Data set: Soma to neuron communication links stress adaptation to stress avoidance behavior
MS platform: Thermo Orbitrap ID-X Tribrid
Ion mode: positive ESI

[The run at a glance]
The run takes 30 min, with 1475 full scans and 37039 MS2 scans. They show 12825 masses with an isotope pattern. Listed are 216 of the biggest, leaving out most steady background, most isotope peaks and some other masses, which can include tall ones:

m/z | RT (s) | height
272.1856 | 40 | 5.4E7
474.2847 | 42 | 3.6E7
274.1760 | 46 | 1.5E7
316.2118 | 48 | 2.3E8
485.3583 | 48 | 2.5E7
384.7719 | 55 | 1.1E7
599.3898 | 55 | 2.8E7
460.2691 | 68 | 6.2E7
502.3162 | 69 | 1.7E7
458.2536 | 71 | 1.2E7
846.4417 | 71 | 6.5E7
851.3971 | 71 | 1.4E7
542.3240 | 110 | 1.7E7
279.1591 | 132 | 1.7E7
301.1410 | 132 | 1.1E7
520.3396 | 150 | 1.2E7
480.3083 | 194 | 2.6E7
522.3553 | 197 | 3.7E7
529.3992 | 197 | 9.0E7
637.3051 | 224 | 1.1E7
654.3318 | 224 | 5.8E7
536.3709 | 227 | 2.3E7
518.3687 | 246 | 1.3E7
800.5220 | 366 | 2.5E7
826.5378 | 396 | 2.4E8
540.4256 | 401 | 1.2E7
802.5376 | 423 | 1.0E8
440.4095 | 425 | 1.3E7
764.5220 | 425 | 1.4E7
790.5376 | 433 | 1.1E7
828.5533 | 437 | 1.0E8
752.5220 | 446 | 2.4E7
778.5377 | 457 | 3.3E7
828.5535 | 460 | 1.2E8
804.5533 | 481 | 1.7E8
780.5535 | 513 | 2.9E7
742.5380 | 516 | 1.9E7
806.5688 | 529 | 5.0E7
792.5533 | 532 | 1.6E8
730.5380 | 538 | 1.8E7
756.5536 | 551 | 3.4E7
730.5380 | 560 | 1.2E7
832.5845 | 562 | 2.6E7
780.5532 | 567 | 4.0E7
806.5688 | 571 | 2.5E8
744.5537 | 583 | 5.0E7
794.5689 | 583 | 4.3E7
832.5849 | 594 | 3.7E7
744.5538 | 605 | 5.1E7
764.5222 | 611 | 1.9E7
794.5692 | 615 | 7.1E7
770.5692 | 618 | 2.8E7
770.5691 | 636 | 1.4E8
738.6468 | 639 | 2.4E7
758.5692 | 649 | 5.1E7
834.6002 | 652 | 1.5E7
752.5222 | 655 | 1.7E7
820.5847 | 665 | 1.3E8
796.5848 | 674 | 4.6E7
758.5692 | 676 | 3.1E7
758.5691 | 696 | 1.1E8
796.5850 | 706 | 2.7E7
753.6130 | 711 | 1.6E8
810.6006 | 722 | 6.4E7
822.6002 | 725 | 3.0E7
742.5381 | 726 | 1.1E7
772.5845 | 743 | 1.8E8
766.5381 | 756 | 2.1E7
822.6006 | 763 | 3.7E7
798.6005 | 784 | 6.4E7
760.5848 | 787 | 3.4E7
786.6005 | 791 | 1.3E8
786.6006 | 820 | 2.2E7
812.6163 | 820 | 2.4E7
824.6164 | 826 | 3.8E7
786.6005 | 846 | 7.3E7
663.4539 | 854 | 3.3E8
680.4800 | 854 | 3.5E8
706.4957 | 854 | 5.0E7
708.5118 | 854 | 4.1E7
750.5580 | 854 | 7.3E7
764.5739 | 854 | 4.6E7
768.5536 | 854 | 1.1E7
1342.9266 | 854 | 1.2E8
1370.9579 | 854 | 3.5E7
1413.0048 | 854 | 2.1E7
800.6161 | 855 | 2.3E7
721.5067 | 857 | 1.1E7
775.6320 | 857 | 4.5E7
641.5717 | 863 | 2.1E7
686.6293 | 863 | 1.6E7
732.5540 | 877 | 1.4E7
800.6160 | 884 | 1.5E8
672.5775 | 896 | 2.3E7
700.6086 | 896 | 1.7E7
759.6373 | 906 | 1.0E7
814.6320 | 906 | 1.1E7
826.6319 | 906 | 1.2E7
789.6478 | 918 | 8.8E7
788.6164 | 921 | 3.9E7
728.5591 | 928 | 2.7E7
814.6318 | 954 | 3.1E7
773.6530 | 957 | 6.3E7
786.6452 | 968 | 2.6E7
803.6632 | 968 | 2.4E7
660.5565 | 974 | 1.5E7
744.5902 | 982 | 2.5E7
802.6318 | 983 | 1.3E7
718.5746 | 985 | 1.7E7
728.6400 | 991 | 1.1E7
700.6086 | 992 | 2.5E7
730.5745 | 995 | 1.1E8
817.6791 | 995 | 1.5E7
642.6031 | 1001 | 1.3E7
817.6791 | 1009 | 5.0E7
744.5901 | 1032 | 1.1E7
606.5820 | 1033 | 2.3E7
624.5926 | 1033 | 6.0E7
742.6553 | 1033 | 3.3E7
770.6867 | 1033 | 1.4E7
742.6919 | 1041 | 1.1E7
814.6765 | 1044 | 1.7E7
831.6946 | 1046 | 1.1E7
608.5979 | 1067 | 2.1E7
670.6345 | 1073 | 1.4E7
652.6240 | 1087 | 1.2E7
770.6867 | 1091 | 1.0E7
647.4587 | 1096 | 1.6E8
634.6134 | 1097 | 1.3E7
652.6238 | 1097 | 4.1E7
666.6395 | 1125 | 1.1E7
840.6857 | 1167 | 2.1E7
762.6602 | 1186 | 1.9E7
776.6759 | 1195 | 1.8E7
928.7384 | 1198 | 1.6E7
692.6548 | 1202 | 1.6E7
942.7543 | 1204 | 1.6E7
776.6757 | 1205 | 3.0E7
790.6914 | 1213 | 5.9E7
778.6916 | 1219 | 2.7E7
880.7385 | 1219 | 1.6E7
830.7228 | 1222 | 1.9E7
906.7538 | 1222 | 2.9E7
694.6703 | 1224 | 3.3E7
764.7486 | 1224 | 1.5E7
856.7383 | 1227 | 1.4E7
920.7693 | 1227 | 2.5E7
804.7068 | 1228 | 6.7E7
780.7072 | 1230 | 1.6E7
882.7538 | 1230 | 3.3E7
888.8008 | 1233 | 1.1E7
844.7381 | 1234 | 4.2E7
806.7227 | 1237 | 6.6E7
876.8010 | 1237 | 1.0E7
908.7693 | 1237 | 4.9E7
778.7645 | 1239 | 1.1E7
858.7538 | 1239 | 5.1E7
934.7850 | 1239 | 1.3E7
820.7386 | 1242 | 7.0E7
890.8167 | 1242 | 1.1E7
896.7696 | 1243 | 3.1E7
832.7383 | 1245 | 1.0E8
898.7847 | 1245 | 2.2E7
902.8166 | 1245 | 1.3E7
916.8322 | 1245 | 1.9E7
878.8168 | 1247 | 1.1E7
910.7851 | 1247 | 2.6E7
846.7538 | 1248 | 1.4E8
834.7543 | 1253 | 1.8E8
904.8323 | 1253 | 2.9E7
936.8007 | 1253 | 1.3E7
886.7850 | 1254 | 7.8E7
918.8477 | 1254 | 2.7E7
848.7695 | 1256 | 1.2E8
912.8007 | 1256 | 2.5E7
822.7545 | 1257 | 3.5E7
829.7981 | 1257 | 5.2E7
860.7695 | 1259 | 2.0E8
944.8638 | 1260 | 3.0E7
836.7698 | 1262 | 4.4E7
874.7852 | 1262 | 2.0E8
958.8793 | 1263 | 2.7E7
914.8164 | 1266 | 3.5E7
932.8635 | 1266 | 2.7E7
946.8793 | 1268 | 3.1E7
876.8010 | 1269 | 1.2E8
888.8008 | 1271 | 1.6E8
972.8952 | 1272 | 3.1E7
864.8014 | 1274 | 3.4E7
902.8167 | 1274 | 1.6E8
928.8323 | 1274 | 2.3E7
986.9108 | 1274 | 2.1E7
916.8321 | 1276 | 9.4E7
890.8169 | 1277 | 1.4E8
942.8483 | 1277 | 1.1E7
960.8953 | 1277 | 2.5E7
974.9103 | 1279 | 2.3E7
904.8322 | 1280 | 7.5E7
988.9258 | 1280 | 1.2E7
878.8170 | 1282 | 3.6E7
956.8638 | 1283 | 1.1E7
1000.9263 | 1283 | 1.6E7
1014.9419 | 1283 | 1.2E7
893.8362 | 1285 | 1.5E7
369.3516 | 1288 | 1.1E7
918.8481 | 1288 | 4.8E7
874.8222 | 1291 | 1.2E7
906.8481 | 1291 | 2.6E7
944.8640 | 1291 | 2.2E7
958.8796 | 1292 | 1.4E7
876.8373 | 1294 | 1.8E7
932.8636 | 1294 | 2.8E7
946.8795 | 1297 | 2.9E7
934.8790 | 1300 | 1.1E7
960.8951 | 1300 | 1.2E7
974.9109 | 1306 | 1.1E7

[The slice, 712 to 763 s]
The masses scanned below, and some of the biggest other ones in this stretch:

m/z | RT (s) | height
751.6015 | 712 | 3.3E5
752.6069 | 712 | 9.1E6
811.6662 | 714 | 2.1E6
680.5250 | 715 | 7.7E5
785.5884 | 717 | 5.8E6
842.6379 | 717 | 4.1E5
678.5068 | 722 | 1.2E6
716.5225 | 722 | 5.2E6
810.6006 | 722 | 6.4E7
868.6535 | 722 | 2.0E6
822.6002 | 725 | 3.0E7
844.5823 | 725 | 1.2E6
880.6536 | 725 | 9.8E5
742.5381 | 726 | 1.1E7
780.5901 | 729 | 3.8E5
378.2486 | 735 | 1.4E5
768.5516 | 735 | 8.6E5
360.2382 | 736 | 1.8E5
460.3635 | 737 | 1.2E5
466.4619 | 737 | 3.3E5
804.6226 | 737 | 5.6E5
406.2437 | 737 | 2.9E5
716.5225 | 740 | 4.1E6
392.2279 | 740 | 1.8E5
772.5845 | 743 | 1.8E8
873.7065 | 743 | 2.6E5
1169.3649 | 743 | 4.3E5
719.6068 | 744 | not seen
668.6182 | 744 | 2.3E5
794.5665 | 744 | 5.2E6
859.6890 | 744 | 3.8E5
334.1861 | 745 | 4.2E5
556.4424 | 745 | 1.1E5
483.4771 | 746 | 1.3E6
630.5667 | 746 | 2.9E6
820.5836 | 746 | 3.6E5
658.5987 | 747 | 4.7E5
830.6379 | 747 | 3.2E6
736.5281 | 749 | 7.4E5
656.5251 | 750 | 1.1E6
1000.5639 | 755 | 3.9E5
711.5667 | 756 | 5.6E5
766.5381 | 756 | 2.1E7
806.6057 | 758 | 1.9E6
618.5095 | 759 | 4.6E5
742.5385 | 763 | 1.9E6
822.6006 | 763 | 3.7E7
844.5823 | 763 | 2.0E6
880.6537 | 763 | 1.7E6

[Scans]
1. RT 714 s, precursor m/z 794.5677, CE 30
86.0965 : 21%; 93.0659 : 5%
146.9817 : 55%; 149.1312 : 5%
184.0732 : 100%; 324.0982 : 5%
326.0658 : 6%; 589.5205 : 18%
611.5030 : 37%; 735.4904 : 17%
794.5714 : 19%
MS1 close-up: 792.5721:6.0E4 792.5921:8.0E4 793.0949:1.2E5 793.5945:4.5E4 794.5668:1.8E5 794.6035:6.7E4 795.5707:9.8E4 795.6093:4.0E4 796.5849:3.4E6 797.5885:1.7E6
Tentative composition C43H82NNaO8P+. (p = 0.67). Class: Glycerophospholipids.
Assigned peaks: m/z 86.0965 C5H12N+; m/z 146.9817 C2H5NaO4P+; m/z 589.5205 C41H67NO+•; m/z 611.5030 C40H67O4+; m/z 735.4904 C40H73NaO8P+ loss of C3H9N; m/z 794.5714 C43H82NNaO8P+ (precursor)

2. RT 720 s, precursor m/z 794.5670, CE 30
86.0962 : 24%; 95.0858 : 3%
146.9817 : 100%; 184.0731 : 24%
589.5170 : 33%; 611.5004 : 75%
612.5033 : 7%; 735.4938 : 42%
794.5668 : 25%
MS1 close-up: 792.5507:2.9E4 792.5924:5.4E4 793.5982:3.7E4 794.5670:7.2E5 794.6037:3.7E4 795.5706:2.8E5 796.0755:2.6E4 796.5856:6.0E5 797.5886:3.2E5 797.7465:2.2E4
Tentative composition C43H82NNaO8P+. (p = 0.67). Class: Glycerophospholipids.
Assigned peaks: m/z 86.0962 C5H12N+; m/z 146.9817 C2H5NaO4P+; m/z 735.4938 C40H73NaO8P+ loss of C3H9N; m/z 794.5668 C43H82NNaO8P+ (precursor)

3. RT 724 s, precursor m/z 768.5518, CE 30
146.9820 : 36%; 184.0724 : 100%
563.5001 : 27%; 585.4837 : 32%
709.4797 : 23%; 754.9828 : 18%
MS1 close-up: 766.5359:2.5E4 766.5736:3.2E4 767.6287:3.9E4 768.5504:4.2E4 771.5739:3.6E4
Tentative composition C41H80NNaO8P+. (p = 0.74). Class: Glycerophospholipids.
Assigned peaks: m/z 146.9820 C2H5NaO4P+; m/z 563.5001 C34H68NaO4+; m/z 585.4837 C36H66NaO4+

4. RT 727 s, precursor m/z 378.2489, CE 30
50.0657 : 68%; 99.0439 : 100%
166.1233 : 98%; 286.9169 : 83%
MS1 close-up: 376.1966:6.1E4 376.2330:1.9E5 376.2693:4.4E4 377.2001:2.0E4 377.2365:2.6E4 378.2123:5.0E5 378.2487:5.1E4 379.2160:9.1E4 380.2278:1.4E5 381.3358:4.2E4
Tentative composition C18H36NO7+. This scan alone may not settle the call. (p = 0.76) The spectrum may be mixed.
Assigned peaks: m/z 99.0439 C5H7O2+; m/z 166.1233 C10H16NO+

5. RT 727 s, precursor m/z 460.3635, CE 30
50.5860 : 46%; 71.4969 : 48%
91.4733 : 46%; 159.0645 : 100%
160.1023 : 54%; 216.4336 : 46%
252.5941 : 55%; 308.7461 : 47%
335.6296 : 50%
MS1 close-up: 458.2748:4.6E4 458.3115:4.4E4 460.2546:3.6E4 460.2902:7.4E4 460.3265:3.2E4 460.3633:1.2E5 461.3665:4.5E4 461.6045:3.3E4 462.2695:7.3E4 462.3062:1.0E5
Ion formula C25H50NO6+; adduct and structure open. This scan alone may not settle the call. Some main peaks are unassigned, so the spectrum may be mixed. The spectrum may be mixed.

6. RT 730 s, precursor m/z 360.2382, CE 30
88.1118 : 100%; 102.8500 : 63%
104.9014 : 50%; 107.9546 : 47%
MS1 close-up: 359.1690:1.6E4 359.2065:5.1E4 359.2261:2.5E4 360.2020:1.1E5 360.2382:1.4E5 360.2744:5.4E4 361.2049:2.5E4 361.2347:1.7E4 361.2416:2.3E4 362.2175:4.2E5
Tentative composition C18H34NO6+. This ion alone may not settle the call. Some main peaks are unassigned, so the spectrum may be mixed. The spectrum may be mixed.

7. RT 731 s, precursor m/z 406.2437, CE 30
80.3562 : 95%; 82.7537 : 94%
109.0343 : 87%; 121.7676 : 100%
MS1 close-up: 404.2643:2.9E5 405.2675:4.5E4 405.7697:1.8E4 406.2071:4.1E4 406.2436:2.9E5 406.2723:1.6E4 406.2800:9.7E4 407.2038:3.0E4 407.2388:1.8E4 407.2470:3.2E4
Tentative composition C19H36NO8+. This scan alone may not settle the call. Some main peaks are unassigned, so the spectrum may be mixed.

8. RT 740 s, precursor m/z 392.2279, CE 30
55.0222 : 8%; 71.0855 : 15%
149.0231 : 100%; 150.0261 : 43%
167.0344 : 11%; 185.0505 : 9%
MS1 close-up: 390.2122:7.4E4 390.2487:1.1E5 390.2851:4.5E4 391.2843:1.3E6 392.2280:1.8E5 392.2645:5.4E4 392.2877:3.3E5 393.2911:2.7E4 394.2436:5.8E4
[M+NH4]+ of C18H30O8; a weak lead is CCC=CCC1C(CC(=O)O)CCC1OC1OC(CO)C(O)C(O)C1O or something close to it. The call may need more than this one scan. (p = 0.51) The spectrum may be mixed.
Possible structures for C18H30O8 [M+NH4]+ (probability): CCC=CCC1C(CC(=O)O)CCC1OC1OC(CO)C(O)C(O)C1O (0.27); CCC=CCC1CCC(OC2OC(CO)C(O)C(O)C2O)C1CC(=O)O (0.04); something else (0.69)
Assigned peaks: m/z 71.0855 C5H11+; m/z 149.0231 C8H5O3+; m/z 167.0344 C8H7O4+

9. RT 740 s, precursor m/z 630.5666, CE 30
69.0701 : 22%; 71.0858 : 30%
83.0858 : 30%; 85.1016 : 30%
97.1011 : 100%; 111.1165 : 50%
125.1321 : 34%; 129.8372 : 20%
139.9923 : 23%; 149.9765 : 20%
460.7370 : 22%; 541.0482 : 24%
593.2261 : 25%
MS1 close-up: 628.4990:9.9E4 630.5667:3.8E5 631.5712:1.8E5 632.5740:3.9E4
C37H76NO6+; most likely C37H72O6 as [M+NH4]+. No structure assigned. This scan alone may not settle the call. (p = 0.89).
Possible structures for C37H72O6 [M+NH4]+ (probability): CC(CCCCCCCCCCCCCCCCCCCCCCCCCCCCC(=O)O)OC1OC(C)C(O)CC1O (0.14); something else (0.86)
Assigned peaks: m/z 69.0701 C5H9+; m/z 71.0858 C5H11+; m/z 83.0858 C6H11+; m/z 85.1016 C6H13+; m/z 97.1011 C7H13+; m/z 111.1165 C8H15+; m/z 125.1321 C9H17+

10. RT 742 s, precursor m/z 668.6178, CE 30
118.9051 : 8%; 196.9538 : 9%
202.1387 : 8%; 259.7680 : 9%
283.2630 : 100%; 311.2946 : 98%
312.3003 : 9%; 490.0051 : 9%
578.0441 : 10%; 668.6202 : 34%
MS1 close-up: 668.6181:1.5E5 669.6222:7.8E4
Tentative composition C41H82NO5+.
Assigned peaks: m/z 283.2630 C18H35O2+; m/z 311.2946 C20H39O2+; m/z 668.6202 C41H82NO5+ (precursor)

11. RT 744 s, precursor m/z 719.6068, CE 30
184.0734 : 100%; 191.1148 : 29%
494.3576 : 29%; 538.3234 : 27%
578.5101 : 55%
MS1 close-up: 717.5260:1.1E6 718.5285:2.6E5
SM 35:0;O2, C40H83N2O6P, [M+H]+; sphingomyelin by its class-specific fragments.
Assigned peaks: m/z 184.0734 C5H15NO4P+

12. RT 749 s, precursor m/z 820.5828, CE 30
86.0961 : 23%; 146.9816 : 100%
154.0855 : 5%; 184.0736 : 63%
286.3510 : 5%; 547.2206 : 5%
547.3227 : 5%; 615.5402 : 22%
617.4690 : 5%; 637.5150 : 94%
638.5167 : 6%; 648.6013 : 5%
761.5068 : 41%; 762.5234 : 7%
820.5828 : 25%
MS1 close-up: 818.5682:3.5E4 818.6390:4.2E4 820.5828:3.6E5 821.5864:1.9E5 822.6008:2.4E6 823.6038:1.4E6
Ion formula C47H83NO8P+; adduct and structure open. (p = 0.91). Class: Glycerophospholipids. This scan alone may not settle the call.
Assigned peaks: m/z 86.0961 C5H12N+; m/z 154.0855 C8H12NO2+; m/z 184.0736 C5H15NO4P+; m/z 617.4690 C38H66O4P+; m/z 637.5150 C35H74O7P+; m/z 820.5828 C47H83NO8P+ (precursor)

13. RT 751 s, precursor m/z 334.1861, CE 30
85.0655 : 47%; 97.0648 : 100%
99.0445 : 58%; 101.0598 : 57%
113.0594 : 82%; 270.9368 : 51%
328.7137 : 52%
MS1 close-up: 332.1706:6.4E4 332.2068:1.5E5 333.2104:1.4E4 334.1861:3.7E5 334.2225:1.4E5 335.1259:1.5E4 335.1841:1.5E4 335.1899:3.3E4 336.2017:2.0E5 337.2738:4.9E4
Tentative composition C15H28NO7+. (p = 0.76).
Assigned peaks: m/z 85.0655 C5H9O+; m/z 97.0648 C6H9O+; m/z 99.0445 C5H7O2+; m/z 101.0598 C5H9O2+; m/z 113.0594 C6H9O2+

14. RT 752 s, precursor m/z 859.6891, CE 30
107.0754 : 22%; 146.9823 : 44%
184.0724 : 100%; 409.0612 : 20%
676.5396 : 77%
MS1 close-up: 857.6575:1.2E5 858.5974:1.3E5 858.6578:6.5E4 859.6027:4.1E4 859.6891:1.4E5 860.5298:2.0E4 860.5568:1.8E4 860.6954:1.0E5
A weak lead: PC 40:2, C48H92NO8P, [M+NH4]+. This scan alone may not settle the call. (p = 0.67).
Assigned peaks: m/z 184.0724 C5H15NO4P+

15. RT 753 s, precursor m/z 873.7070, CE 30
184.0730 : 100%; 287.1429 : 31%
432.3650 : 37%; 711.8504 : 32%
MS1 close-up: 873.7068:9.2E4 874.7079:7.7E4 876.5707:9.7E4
Tentative composition C49H98N2O8P+.
Assigned peaks: m/z 184.0730 C5H15NO4P+; m/z 287.1429 C21H19O+

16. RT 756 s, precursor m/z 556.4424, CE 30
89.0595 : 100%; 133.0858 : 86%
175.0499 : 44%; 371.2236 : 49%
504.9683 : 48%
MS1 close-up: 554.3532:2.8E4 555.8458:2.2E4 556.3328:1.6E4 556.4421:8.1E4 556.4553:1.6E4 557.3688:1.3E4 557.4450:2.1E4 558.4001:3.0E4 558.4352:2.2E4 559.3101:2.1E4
Tentative composition C28H62NO9+. (p = 0.89).
Possible structures for C28H58O9 [M+NH4]+ (probability): Octaethylene glycol monododecyl ether, CCCCCCCCCCCCOCCOCCOCCOCCOCCOCCOCCOCCO (0.30); CCCCCCOCCOCCOCCOCCOCCOCCOCCOCCOCCCCCC (0.06); something else (0.64)
Assigned peaks: m/z 89.0595 C4H9O2+; m/z 133.0858 C6H13O3+

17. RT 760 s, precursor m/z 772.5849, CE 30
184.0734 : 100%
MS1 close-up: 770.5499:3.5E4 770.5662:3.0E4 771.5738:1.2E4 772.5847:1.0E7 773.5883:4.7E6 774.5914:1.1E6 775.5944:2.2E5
C43H83NO8P+; most likely C43H82NO8P as [M+H]+. No structure assigned. (p = 0.99). Class: Glycerophospholipids.
Assigned peaks: m/z 184.0734 C5H15NO4P+

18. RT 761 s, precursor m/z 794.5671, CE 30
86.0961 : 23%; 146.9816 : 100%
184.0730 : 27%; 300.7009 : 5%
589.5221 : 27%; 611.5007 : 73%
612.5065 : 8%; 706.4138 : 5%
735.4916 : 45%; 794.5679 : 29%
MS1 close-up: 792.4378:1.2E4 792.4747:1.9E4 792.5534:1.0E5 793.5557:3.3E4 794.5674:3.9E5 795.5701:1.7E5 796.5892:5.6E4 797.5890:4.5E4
Tentative composition C43H82NNaO8P+. (p = 0.67). Class: Glycerophospholipids.
Assigned peaks: m/z 86.0961 C5H12N+; m/z 146.9816 C2H5NaO4P+; m/z 589.5221 C41H67NO+•; m/z 735.4916 C40H73NaO8P+ loss of C3H9N; m/z 794.5679 C43H82NNaO8P+ (precursor)

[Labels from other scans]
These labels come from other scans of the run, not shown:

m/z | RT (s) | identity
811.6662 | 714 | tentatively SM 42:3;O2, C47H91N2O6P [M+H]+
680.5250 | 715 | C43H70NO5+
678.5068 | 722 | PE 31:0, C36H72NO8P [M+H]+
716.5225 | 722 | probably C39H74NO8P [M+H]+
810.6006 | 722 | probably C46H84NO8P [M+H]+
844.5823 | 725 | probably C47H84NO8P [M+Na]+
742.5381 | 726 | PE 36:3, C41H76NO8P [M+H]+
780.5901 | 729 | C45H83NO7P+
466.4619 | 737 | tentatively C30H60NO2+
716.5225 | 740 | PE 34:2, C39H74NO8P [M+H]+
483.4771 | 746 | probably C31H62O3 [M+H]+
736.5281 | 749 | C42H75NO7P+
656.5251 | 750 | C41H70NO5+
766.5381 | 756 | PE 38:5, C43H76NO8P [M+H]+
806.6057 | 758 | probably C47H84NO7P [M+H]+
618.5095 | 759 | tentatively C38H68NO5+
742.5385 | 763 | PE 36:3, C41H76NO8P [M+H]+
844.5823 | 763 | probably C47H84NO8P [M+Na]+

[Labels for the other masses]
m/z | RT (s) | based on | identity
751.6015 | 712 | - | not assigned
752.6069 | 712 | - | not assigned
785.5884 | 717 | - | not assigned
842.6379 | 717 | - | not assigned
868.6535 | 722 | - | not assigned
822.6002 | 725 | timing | probably [M+H]+ of the molecule that gives 844.5823 (C47H84NO8P)
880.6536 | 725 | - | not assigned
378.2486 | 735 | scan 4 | tentatively C18H36NO7+ (the spectrum may be mixed)
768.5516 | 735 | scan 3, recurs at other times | tentatively C41H80NNaO8P+ (perhaps background, or a peak's tail)
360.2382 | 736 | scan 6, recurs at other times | tentatively C18H34NO6+ (the spectrum may be mixed) (perhaps background, or a peak's tail)
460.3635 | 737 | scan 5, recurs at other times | probably C25H50NO6+ (the spectrum may be mixed) (perhaps background, or a peak's tail)
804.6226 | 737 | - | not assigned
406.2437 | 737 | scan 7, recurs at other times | tentatively C19H36NO8+ (the spectrum may be mixed) (perhaps background, or a peak's tail)
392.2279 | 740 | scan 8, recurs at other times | tentatively CCC=CCC1C(CC(=O)O)CCC1OC1OC(CO)C(O)C(O)C1O or an isomer, C18H30O8 [M+NH4]+ (the spectrum may be mixed) (perhaps background, or a peak's tail)
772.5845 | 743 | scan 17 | probably C43H82NO8P [M+H]+
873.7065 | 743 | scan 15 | tentatively C49H98N2O8P+
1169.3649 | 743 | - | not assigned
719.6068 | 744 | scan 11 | SM 35:0;O2, C40H83N2O6P [M+H]+ (not in the survey scan, so doubtful)
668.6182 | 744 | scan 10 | tentatively C41H82NO5+
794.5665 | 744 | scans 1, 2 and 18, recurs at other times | tentatively C43H82NNaO8P+ (perhaps background, or a peak's tail)
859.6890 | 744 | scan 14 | tentatively PC 40:2, C48H92NO8P [M+NH4]+
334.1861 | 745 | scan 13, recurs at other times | tentatively C15H28NO7+ (perhaps background, or a peak's tail)
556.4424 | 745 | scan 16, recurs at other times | tentatively C28H62NO9+ (perhaps background, or a peak's tail)
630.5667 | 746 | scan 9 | probably C37H72O6 [M+NH4]+
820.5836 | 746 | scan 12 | probably C47H83NO8P+
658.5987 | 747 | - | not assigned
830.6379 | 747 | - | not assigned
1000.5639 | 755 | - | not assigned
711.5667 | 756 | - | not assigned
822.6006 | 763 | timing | probably [M+H]+ of the molecule that gives 844.5823 (C47H84NO8P)
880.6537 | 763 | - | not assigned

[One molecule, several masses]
- At 725 s, 2 masses probably come from one molecule, C47H84NO8P: 844.5823 [M+Na]+ and 822.6002 [M+H]+.
- At 763 s, 2 masses probably come from one molecule, C47H84NO8P: 844.5823 [M+Na]+ and 822.6006 [M+H]+.